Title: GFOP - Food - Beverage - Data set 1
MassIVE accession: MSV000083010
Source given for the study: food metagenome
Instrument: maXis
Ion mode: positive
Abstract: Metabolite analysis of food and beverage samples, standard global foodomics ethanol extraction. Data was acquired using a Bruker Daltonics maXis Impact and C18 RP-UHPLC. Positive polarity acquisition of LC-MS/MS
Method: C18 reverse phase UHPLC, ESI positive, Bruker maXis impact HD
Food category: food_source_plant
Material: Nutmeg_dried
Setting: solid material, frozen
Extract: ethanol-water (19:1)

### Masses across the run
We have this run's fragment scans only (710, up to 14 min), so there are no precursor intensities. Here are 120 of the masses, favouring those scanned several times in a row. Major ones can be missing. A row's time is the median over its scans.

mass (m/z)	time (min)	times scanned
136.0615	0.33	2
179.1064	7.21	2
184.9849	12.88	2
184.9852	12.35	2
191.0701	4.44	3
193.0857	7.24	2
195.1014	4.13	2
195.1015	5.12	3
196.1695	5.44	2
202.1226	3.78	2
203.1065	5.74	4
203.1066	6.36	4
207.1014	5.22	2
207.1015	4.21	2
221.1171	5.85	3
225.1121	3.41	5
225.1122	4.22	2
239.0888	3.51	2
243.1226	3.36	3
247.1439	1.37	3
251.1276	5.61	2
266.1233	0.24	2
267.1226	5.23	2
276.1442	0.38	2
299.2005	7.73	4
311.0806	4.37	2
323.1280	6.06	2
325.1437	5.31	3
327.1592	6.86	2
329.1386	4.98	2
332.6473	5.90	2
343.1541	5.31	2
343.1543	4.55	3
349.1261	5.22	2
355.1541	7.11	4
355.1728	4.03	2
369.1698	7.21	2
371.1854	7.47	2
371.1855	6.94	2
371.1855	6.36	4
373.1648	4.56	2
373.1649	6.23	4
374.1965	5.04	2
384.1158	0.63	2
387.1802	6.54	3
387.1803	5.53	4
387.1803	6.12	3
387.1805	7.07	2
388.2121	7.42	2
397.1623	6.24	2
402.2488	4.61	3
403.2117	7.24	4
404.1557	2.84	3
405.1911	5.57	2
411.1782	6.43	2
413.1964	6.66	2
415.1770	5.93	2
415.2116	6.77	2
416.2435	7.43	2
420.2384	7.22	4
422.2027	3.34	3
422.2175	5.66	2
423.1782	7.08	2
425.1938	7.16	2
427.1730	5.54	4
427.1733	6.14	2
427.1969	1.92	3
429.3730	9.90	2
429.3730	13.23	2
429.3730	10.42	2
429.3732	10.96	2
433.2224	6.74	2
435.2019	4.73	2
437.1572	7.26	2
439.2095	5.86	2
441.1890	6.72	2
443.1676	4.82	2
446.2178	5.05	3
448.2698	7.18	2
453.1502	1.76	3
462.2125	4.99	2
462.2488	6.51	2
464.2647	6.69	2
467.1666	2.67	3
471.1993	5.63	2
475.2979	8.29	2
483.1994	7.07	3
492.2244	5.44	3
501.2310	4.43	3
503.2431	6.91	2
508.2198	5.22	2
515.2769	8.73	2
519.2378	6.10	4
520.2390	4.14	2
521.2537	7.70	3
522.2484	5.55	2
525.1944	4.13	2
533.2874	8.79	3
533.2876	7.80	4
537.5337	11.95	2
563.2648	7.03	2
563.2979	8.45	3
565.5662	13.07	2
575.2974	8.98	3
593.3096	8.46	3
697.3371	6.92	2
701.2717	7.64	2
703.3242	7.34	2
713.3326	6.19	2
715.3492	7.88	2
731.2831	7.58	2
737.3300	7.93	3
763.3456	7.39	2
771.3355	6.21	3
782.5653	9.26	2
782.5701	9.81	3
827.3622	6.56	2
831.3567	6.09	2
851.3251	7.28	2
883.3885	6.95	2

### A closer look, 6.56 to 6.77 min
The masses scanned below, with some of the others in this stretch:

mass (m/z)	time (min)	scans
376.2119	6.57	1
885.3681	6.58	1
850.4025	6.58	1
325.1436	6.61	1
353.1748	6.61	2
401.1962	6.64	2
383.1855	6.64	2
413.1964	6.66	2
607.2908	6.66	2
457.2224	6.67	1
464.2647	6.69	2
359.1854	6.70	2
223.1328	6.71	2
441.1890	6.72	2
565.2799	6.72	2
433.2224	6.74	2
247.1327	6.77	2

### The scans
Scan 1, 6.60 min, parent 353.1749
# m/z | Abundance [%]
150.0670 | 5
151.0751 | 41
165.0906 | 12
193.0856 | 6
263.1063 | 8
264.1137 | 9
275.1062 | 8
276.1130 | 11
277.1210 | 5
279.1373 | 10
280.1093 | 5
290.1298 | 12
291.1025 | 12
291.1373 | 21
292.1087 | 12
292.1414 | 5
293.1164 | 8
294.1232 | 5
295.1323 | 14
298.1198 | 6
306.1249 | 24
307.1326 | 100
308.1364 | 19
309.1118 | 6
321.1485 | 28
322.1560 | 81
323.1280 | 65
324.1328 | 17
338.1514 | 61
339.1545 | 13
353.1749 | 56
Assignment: Composition C22H25O4+; not identified further. Estimated probability 0.99.
Assigned peaks: 353.1749 = precursor | 338.1514 = C21H22O4+• | 323.1280 = C20H19O4+ loss of C2H6 | 322.1560 = C21H22O3+• | 321.1485 = C21H21O3+ loss of CH4O | 309.1118 = C19H17O4+ loss of C3H8 | 307.1326 = C20H19O3+ loss of C2H6O | 306.1249 = C20H18O3+• | 295.1323 = C19H19O3+ loss of C3H6O | 293.1164 = C19H17O3+ loss of C3H8O | 292.1087 = C19H16O3+• | 291.1373 = C20H19O2+ loss of C2H6O2 | 291.1025 = C19H15O3+ | 290.1298 = C20H18O2+• | 279.1373 = C19H19O2+ loss of C3H6O2 | 277.1210 = C19H17O2+ loss of C3H8O2 | 275.1062 = C19H15O2+ | 263.1063 = C18H15O2+ loss of C4H10O2 | 193.0856 = C11H13O3+ | 165.0906 = C10H13O2+ | 151.0751 = C9H11O2+

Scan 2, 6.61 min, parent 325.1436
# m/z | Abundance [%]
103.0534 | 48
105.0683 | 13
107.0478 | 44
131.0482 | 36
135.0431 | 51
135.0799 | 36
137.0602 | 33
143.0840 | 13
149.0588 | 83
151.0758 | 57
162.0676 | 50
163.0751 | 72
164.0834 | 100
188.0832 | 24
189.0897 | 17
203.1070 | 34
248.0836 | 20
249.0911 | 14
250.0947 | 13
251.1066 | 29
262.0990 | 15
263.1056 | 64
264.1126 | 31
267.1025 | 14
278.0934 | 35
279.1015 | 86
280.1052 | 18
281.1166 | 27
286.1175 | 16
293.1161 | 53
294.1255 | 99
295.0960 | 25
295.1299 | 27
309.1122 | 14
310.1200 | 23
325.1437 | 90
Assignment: Composition C20H21O4+; not identified further. Estimated probability 0.99.
Assigned peaks: 325.1437 = precursor | 310.1200 = C19H18O4+• | 309.1122 = C19H17O4+ loss of CH4 | 295.0960 = C18H15O4+ loss of C2H6 | 294.1255 = C19H18O3+• | 293.1161 = C19H17O3+ loss of CH4O | 281.1166 = C18H17O3+ loss of C2H4O | 279.1015 = C18H15O3+ loss of C2H6O | 278.0934 = C18H14O3+• | 263.1056 = C18H15O2+ loss of C2H6O2 | 262.0990 = C18H14O2+• | 251.1066 = C17H15O2+ loss of C3H6O2 | 249.0911 = C17H13O2+ loss of C3H8O2 | 248.0836 = C17H12O2+• | 203.1070 = C13H15O2+ | 188.0832 = C12H12O2+• | 164.0834 = C10H12O2+• | 163.0751 = C10H11O2+ | 162.0676 = C10H10O2+• | 151.0758 = C9H11O2+ | 149.0588 = C9H9O2+ | 137.0602 = C8H9O2+ | 135.0799 = C9H11O+ | 135.0431 = C8H7O2+ | 131.0482 = C9H7O+ | 103.0534 = C8H7+

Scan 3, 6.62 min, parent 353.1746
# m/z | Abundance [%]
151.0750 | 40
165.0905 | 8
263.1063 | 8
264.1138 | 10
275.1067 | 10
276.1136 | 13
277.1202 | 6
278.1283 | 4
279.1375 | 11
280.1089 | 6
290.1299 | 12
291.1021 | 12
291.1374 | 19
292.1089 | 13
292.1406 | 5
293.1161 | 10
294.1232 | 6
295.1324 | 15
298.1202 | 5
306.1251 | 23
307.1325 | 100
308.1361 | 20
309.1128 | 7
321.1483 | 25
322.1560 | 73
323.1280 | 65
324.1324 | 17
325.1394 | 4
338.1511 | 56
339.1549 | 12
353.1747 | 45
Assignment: Composition C22H25O4+; not identified further. Estimated probability 0.99.
Ranked candidates: COc1ccc(C2=C(C)C(C)C(O)c3cc(OC)c(OC)cc32)cc1OC as [M+H-H2O]+ (in silico), p=5% | COc1ccc(-c2c(C)c(C)cc3cc(OC)c(OC)cc23)cc1OC as [M+H]+, p=3% | COc1ccc(C2=C(C)C(C)(O)Cc3cc(OC)c(OC)cc32)cc1OC as [M+H-H2O]+ (in silico), p=3% | COc1ccc(-c2c(C)cc3cc(OC)c(OC)cc3c2C)cc1OC as [M+H]+, p=3% | something else, p=86%
Assigned peaks: 353.1747 = precursor | 338.1511 = C21H22O4+• | 323.1280 = C20H19O4+ loss of C2H6 | 322.1560 = C21H22O3+• | 321.1483 = C21H21O3+ loss of CH4O | 309.1128 = C19H17O4+ loss of C3H8 | 307.1325 = C20H19O3+ loss of C2H6O | 306.1251 = C20H18O3+• | 295.1324 = C19H19O3+ loss of C3H6O | 293.1161 = C19H17O3+ loss of C3H8O | 292.1089 = C19H16O3+• | 291.1374 = C20H19O2+ loss of C2H6O2 | 291.1021 = C19H15O3+ | 290.1299 = C20H18O2+• | 279.1375 = C19H19O2+ loss of C3H6O2 | 276.1136 = C19H16O2+• | 275.1067 = C19H15O2+ | 263.1063 = C18H15O2+ loss of C4H10O2 | 165.0905 = C10H13O2+ | 151.0750 = C9H11O2+

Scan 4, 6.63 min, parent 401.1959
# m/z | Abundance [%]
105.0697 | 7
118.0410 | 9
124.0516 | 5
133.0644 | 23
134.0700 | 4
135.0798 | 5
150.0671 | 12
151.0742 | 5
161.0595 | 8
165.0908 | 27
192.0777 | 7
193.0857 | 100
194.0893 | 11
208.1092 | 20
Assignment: Neutral formula C23H30O7 ([M+H-H2O]+); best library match 2-(4-Allyl-2,6-dimethoxyphenoxy)-1-(3,4,5-trimethoxyphenyl)-1-propanol, SMILES C=CCc1cc(OC)c(OC(C)C(O)c2cc(OC)c(OC)c(OC)c2)c(OC)c1.
Assigned peaks: 208.1092 = C12H16O3+• | 193.0857 = C11H13O3+ (*Oc1c(OC)cc(CC=C)cc1OC) | 165.0908 = C10H13O2+ | 161.0595 = C10H9O2+ | 151.0742 = C9H11O2+ | 150.0671 = C9H10O2+• | 135.0798 = C9H11O+ | 133.0644 = C9H9O+ | 105.0697 = C8H9+

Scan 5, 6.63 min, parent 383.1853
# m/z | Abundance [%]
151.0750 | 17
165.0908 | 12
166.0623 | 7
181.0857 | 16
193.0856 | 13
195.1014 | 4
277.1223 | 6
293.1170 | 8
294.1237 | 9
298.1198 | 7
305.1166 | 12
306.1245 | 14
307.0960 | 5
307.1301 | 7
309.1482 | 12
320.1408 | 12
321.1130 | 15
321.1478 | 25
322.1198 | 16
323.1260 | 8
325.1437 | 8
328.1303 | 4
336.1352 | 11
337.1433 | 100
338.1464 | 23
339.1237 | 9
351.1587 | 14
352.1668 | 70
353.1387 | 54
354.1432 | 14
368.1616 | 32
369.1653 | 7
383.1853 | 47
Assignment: Composition C23H27O5+; not identified further. Estimated probability 0.93.
Assigned peaks: 383.1853 = precursor | 368.1616 = C22H24O5+• | 353.1387 = C21H21O5+ loss of C2H6 | 352.1668 = C22H24O4+• | 351.1587 = C22H23O4+ loss of CH4O | 339.1237 = C20H19O5+ loss of C3H8 | 337.1433 = C21H21O4+ loss of C2H6O | 336.1352 = C21H20O4+• | 325.1437 = C20H21O4+ loss of C3H6O | 322.1198 = C20H18O4+• | 321.1478 = C21H21O3+ loss of C2H6O2 | 321.1130 = C20H17O4+ | 320.1408 = C21H20O3+• | 309.1482 = C20H21O3+ loss of C3H6O2 | 306.1245 = C20H18O3+• | 305.1166 = C20H17O3+ | 293.1170 = C19H17O3+ loss of C4H10O2 | 277.1223 = C19H17O2+ | 195.1014 = C11H15O3+ | 193.0856 = C11H13O3+ | 181.0857 = C10H13O3+ | 165.0908 = C10H13O2+ | 151.0750 = C9H11O2+

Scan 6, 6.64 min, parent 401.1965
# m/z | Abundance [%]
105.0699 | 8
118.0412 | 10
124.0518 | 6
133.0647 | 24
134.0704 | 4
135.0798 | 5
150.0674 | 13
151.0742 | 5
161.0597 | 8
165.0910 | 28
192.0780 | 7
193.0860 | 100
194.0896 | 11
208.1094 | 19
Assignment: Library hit: 2-(4-Allyl-2,6-dimethoxyphenoxy)-1-(3,4,5-trimethoxyphenyl)-1-propanol; C23H30O7; [M+H-H2O]+; C=CCc1cc(OC)c(OC(C)C(O)c2cc(OC)c(OC)c(OC)c2)c(OC)c1.
Assigned peaks: 208.1094 = C12H16O3+• | 193.0860 = C11H13O3+ (*Oc1c(OC)cc(CC=C)cc1OC) | 165.0910 = C10H13O2+ | 161.0597 = C10H9O2+ | 151.0742 = C9H11O2+ | 150.0674 = C9H10O2+• | 135.0798 = C9H11O+ | 133.0647 = C9H9O+ | 118.0412 = C8H6O+• | 105.0699 = C8H9+

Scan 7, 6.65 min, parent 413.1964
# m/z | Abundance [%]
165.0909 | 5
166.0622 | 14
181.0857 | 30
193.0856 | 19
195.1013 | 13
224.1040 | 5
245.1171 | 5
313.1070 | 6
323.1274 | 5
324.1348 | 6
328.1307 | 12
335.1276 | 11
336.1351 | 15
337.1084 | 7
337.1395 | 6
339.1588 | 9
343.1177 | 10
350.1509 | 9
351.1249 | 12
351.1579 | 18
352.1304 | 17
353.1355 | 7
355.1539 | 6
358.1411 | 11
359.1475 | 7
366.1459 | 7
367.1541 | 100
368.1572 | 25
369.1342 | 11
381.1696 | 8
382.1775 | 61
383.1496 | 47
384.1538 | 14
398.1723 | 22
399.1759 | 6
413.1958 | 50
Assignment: Composition C24H29O6+; not identified further. Estimated probability 0.99.
Assigned peaks: 413.1958 = precursor | 398.1723 = C23H26O6+• | 383.1496 = C22H23O6+ loss of C2H6 | 382.1775 = C23H26O5+• | 381.1696 = C23H25O5+ loss of CH4O | 369.1342 = C21H21O6+ loss of C3H8 | 367.1541 = C22H23O5+ loss of C2H6O | 359.1475 = C20H23O6+ loss of C4H6 | 358.1411 = C20H22O6+• | 355.1539 = C21H23O5+ loss of C3H6O | 352.1304 = C21H20O5+• | 351.1579 = C22H23O4+ loss of C2H6O2 | 343.1177 = C19H19O6+ loss of C5H10 | 339.1588 = C21H23O4+ loss of C3H6O2 | 336.1351 = C21H20O4+• | 335.1276 = C21H19O4+ | 328.1307 = C19H20O5+• | 323.1274 = C20H19O4+ loss of C4H10O2 | 313.1070 = C18H17O5+ | 245.1171 = C15H17O3+ | 195.1013 = C11H15O3+ | 193.0856 = C11H13O3+ | 181.0857 = C10H13O3+ | 166.0622 = C9H10O3+• | 165.0909 = C10H13O2+

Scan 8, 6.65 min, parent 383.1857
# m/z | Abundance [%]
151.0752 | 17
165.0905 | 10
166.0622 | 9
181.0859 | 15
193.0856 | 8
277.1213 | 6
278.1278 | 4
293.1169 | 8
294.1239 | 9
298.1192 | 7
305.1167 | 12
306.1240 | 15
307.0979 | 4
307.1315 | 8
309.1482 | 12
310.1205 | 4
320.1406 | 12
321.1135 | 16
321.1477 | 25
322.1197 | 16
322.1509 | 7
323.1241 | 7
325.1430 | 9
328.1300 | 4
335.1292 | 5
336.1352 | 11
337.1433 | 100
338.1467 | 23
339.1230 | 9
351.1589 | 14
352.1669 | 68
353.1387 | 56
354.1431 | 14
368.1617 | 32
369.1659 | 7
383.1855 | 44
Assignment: Composition C23H27O5+; not identified further. Estimated probability 0.93.
Assigned peaks: 383.1855 = precursor | 368.1617 = C22H24O5+• | 353.1387 = C21H21O5+ loss of C2H6 | 352.1669 = C22H24O4+• | 351.1589 = C22H23O4+ loss of CH4O | 339.1230 = C20H19O5+ loss of C3H8 | 337.1433 = C21H21O4+ loss of C2H6O | 336.1352 = C21H20O4+• | 325.1430 = C20H21O4+ loss of C3H6O | 322.1197 = C20H18O4+• | 321.1477 = C21H21O3+ loss of C2H6O2 | 320.1406 = C21H20O3+• | 309.1482 = C20H21O3+ loss of C3H6O2 | 307.1315 = C20H19O3+ loss of C3H8O2 | 306.1240 = C20H18O3+• | 305.1167 = C20H17O3+ | 293.1169 = C19H17O3+ loss of C4H10O2 | 277.1213 = C19H17O2+ | 193.0856 = C11H13O3+ | 181.0859 = C10H13O3+ | 165.0905 = C10H13O2+ | 151.0752 = C9H11O2+

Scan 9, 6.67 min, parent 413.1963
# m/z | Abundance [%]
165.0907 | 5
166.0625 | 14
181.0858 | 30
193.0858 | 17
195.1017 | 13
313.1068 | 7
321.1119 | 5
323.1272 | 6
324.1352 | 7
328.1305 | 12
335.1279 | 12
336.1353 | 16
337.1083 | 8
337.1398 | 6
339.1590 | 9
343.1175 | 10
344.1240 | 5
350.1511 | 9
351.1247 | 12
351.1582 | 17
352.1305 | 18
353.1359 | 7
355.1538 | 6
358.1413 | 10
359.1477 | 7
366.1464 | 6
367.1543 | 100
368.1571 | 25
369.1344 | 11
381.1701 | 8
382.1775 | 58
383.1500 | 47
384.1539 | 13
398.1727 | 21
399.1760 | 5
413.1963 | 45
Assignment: Composition C24H29O6+; not identified further. Estimated probability 0.99.
Assigned peaks: 413.1963 = precursor | 398.1727 = C23H26O6+• | 383.1500 = C22H23O6+ loss of C2H6 | 382.1775 = C23H26O5+• | 381.1701 = C23H25O5+ loss of CH4O | 369.1344 = C21H21O6+ loss of C3H8 | 367.1543 = C22H23O5+ loss of C2H6O | 359.1477 = C20H23O6+ loss of C4H6 | 358.1413 = C20H22O6+• | 355.1538 = C21H23O5+ loss of C3H6O | 352.1305 = C21H20O5+• | 351.1582 = C22H23O4+ loss of C2H6O2 | 343.1175 = C19H19O6+ loss of C5H10 | 339.1590 = C21H23O4+ loss of C3H6O2 | 336.1353 = C21H20O4+• | 335.1279 = C21H19O4+ | 328.1305 = C19H20O5+• | 323.1272 = C20H19O4+ loss of C4H10O2 | 313.1068 = C18H17O5+ | 195.1017 = C11H15O3+ | 193.0858 = C11H13O3+ | 181.0858 = C10H13O3+ | 166.0625 = C9H10O3+• | 165.0907 = C10H13O2+

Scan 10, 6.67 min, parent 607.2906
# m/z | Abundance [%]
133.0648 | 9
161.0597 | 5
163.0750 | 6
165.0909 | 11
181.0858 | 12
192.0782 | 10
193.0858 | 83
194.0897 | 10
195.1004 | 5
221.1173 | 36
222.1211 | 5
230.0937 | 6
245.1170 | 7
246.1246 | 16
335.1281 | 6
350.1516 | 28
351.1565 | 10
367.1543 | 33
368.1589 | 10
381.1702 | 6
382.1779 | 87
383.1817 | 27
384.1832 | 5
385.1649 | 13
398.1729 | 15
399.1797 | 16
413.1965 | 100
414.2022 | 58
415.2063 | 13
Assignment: Tentative composition C35H43O9+. Estimated probability 0.69.
Assigned peaks: 414.2022 = C24H30O6+• | 413.1965 = C24H29O6+ | 399.1797 = C23H27O6+ | 398.1729 = C23H26O6+• | 385.1649 = C22H25O6+ | 382.1779 = C23H26O5+• | 381.1702 = C23H25O5+ | 367.1543 = C22H23O5+ | 350.1516 = C22H22O4+• | 335.1281 = C21H19O4+ | 246.1246 = C15H18O3+• | 245.1170 = C15H17O3+ | 221.1173 = C13H17O3+ | 195.1004 = C11H15O3+ | 193.0858 = C11H13O3+ | 192.0782 = C11H12O3+• | 181.0858 = C10H13O3+ | 165.0909 = C10H13O2+ | 163.0750 = C10H11O2+ | 161.0597 = C10H9O2+ | 133.0648 = C9H9O+

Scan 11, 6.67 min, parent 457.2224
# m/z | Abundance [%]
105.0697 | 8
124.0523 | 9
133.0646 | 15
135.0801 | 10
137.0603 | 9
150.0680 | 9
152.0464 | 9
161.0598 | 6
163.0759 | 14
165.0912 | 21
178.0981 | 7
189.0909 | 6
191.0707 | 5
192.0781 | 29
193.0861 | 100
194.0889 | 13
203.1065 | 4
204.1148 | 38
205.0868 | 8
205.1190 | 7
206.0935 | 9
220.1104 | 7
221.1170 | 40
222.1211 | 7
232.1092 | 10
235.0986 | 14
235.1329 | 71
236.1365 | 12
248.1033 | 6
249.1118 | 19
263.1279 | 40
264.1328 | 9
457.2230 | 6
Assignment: Tentative composition C26H33O7+. Estimated probability 0.86.
Assigned peaks: 457.2230 = precursor | 263.1279 = C15H19O4+ | 249.1118 = C14H17O4+ | 235.1329 = C14H19O3+ | 232.1092 = C14H16O3+• | 221.1170 = C13H17O3+ | 204.1148 = C13H16O2+• | 203.1065 = C13H15O2+ | 193.0861 = C11H13O3+ | 192.0781 = C11H12O3+• | 191.0707 = C11H11O3+ | 189.0909 = C12H13O2+ | 165.0912 = C10H13O2+ | 163.0759 = C10H11O2+ | 161.0598 = C10H9O2+ | 137.0603 = C8H9O2+ | 135.0801 = C9H11O+ | 133.0646 = C9H9O+ | 105.0697 = C8H9+

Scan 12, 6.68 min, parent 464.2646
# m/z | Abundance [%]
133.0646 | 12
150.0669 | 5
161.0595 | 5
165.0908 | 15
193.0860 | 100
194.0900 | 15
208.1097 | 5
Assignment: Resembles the [M+NH4]+ spectrum of 2-(4-Allyl-2,6-dimethoxyphenoxy)-1-(3,4,5-trimethoxyphenyl)-1-propanol (C=CCc1cc(OC)c(OC(C)C(O)c2cc(OC)c(OC)c(OC)c2)c(OC)c1, m/z 436.2330); the precursor differs by +C2H4. (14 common, 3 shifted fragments) Formula C25H34O7, [M+NH4]+. The link is tentative.
Assigned peaks: 193.0860 = C11H13O3+ | 165.0908 = C10H13O2+ | 161.0595 = C10H9O2+ | 133.0646 = C9H9O+

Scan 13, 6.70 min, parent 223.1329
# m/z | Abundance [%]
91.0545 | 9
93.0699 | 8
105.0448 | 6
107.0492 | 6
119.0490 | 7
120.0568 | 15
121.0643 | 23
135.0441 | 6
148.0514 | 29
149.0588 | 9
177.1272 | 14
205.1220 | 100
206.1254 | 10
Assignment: Likely formula C13H18O3 ([M+H]+, ion C13H19O3+). Estimated probability 0.96.
Ranked candidates for C13H18O3 [M+H]+: 1-(2,6-dihydroxy-4-pentylphenyl)ethanone, CCCCCc1cc(O)c(C(C)=O)c(O)c1, p=6% | 2-hydroxy-3-methyl-5-(3-methylbutyl)benzoic acid, Cc1cc(CCC(C)C)cc(C(=O)O)c1O, p=4% | 1-(2,4-dihydroxy-3-pentylphenyl)ethanone, CCCCCc1c(O)ccc(C(C)=O)c1O, p=3% | something else, p=87%
Assigned peaks: 205.1220 = C13H17O2+ loss of H2O | 177.1272 = C12H17O+ loss of CH2O2 | 149.0588 = C9H9O2+ loss of C4H10O | 148.0514 = C9H8O2+• | 135.0441 = C8H7O2+ loss of C5H12O | 121.0643 = C8H9O+ | 120.0568 = C8H8O+• | 119.0490 = C8H7O+ | 107.0492 = C7H7O+ | 93.0699 = C7H9+ | 91.0545 = C7H7+

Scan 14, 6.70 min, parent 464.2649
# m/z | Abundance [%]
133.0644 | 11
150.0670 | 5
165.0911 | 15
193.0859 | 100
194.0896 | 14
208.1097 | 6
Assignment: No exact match. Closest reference: 2-(4-Allyl-2,6-dimethoxyphenoxy)-1-(3,4,5-trimethoxyphenyl)-1-propanol, C=CCc1cc(OC)c(OC(C)C(O)c2cc(OC)c(OC)c(OC)c2)c(OC)c1 ([M+NH4]+ 436.2330), shifted by +28.0313 (+C2H4). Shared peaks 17, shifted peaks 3. Formula C25H34O7, [M+NH4]+. The scaffold is a hypothesis.
Assigned peaks: 193.0859 = C11H13O3+ | 165.0911 = C10H13O2+ | 133.0644 = C9H9O+

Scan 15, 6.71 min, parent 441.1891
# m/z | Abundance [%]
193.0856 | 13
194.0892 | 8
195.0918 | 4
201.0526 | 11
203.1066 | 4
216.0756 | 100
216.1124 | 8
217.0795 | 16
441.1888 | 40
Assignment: [M+Na]+ of C23H30O7. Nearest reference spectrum 2-(4-Allyl-2,6-dimethoxyphenoxy)-1-(3,4,5-trimethoxyphenyl)-1-propanol, C=CCc1cc(OC)c(OC(C)C(O)c2cc(OC)c(OC)c(OC)c2)c(OC)c1; the fit is partial, so an isomer is as likely.
Assigned peaks: 441.1888 = precursor | 216.0756 = C11H13NaO3+• | 201.0526 = C10H10NaO3+

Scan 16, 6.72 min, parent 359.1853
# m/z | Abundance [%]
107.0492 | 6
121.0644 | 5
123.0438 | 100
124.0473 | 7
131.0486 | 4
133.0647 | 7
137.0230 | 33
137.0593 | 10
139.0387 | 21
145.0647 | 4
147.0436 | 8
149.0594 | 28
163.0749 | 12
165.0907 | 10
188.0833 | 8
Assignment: Composition C21H27O5+; not identified further. Estimated probability 1.00.
Assigned peaks: 165.0907 = C10H13O2+ | 163.0749 = C10H11O2+ | 149.0594 = C9H9O2+ | 147.0436 = C9H7O2+ | 145.0647 = C10H9O+ | 139.0387 = C7H7O3+ | 137.0593 = C8H9O2+ | 137.0230 = C7H5O3+ | 133.0647 = C9H9O+ | 131.0486 = C9H7O+ | 123.0438 = C7H7O2+ | 121.0644 = C8H9O+ | 107.0492 = C7H7O+

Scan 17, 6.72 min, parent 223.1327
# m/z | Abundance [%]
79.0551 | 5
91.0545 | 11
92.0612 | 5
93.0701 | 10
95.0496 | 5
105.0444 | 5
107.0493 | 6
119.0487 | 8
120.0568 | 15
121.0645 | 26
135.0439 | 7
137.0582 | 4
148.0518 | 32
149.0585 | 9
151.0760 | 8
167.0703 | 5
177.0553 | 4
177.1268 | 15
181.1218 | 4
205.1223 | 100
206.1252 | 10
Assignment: Likely formula C13H18O3 ([M+H]+, ion C13H19O3+). Estimated probability 0.94.
Ranked candidates for C13H18O3 [M+H]+: 1-(2,6-dihydroxy-4-pentylphenyl)ethanone, CCCCCc1cc(O)c(C(C)=O)c(O)c1, p=6% | 2-hydroxy-3-methyl-5-(3-methylbutyl)benzoic acid, Cc1cc(CCC(C)C)cc(C(=O)O)c1O, p=4% | 1-(2,4-dihydroxy-3-pentylphenyl)ethanone, CCCCCc1c(O)ccc(C(C)=O)c1O, p=3% | something else, p=87%
Assigned peaks: 205.1223 = C13H17O2+ loss of H2O | 181.1218 = C11H17O2+ loss of C2H2O | 177.1268 = C12H17O+ loss of CH2O2 | 167.0703 = C9H11O3+ loss of C4H8 | 151.0760 = C9H11O2+ loss of C4H8O | 148.0518 = C9H8O2+• | 135.0439 = C8H7O2+ loss of C5H12O | 121.0645 = C8H9O+ | 120.0568 = C8H8O+• | 119.0487 = C8H7O+ | 107.0493 = C7H7O+ | 95.0496 = C6H7O+ | 93.0701 = C7H9+ | 91.0545 = C7H7+ | 79.0551 = C6H7+

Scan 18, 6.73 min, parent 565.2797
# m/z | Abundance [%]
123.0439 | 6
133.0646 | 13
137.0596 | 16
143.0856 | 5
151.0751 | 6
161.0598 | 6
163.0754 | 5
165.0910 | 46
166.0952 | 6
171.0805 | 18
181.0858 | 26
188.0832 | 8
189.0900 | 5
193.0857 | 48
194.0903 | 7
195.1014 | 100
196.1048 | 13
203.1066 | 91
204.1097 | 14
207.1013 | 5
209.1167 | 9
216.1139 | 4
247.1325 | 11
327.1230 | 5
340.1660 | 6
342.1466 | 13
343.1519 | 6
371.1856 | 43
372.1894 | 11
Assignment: Tentative composition C33H41O8+. Estimated probability 0.53.
Ranked candidates for C33H40O8 [M+H]+: Depsidellin A, CCCCCc1cc(OC(=O)c2c(O)cc(OC)cc2CCC)cc(OC(=O)c2c(O)cc(OC)cc2CCC)c1, p=39% | something else, p=61%
Assigned peaks: 371.1856 = C22H27O5+ | 342.1466 = C20H22O5+• | 327.1230 = C19H19O5+ | 247.1325 = C15H19O3+ | 209.1167 = C12H17O3+ | 207.1013 = C12H15O3+ | 203.1066 = C13H15O2+ | 195.1014 = C11H15O3+ | 193.0857 = C11H13O3+ | 189.0900 = C12H13O2+ | 181.0858 = C10H13O3+ | 171.0805 = C12H11O+ | 165.0910 = C10H13O2+ | 163.0754 = C10H11O2+ | 161.0598 = C10H9O2+ | 151.0751 = C9H11O2+ | 143.0856 = C11H11+ | 137.0596 = C8H9O2+ | 133.0646 = C9H9O+ | 123.0439 = C7H7O2+

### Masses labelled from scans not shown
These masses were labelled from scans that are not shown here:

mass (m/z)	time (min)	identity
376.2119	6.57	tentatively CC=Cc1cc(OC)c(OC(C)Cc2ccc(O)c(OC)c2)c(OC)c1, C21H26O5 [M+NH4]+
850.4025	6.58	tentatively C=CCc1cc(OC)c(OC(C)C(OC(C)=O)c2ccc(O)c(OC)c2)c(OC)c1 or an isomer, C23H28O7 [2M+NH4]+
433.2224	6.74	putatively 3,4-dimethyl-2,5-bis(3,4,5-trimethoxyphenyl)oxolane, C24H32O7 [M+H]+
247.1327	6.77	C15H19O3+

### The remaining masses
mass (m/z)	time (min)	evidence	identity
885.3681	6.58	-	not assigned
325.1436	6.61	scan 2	C20H21O4+
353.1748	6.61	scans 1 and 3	C22H25O4+
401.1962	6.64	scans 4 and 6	putatively 2-(4-Allyl-2,6-dimethoxyphenoxy)-1-(3,4,5-trimethoxyphenyl)-1-propanol, C23H30O7 [M+H-H2O]+
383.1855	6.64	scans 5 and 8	C23H27O5+
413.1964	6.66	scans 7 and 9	C24H29O6+
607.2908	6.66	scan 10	tentatively C35H43O9+
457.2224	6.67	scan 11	tentatively C26H33O7+
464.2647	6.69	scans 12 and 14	probably C25H34O7 [M+NH4]+
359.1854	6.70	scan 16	C21H27O5+
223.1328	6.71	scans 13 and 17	probably C13H18O3 [M+H]+
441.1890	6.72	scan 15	tentatively 2-(4-Allyl-2,6-dimethoxyphenoxy)-1-(3,4,5-trimethoxyphenyl)-1-propanol or an isomer, C23H30O7 [M+Na]+
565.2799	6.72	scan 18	tentatively C33H41O8+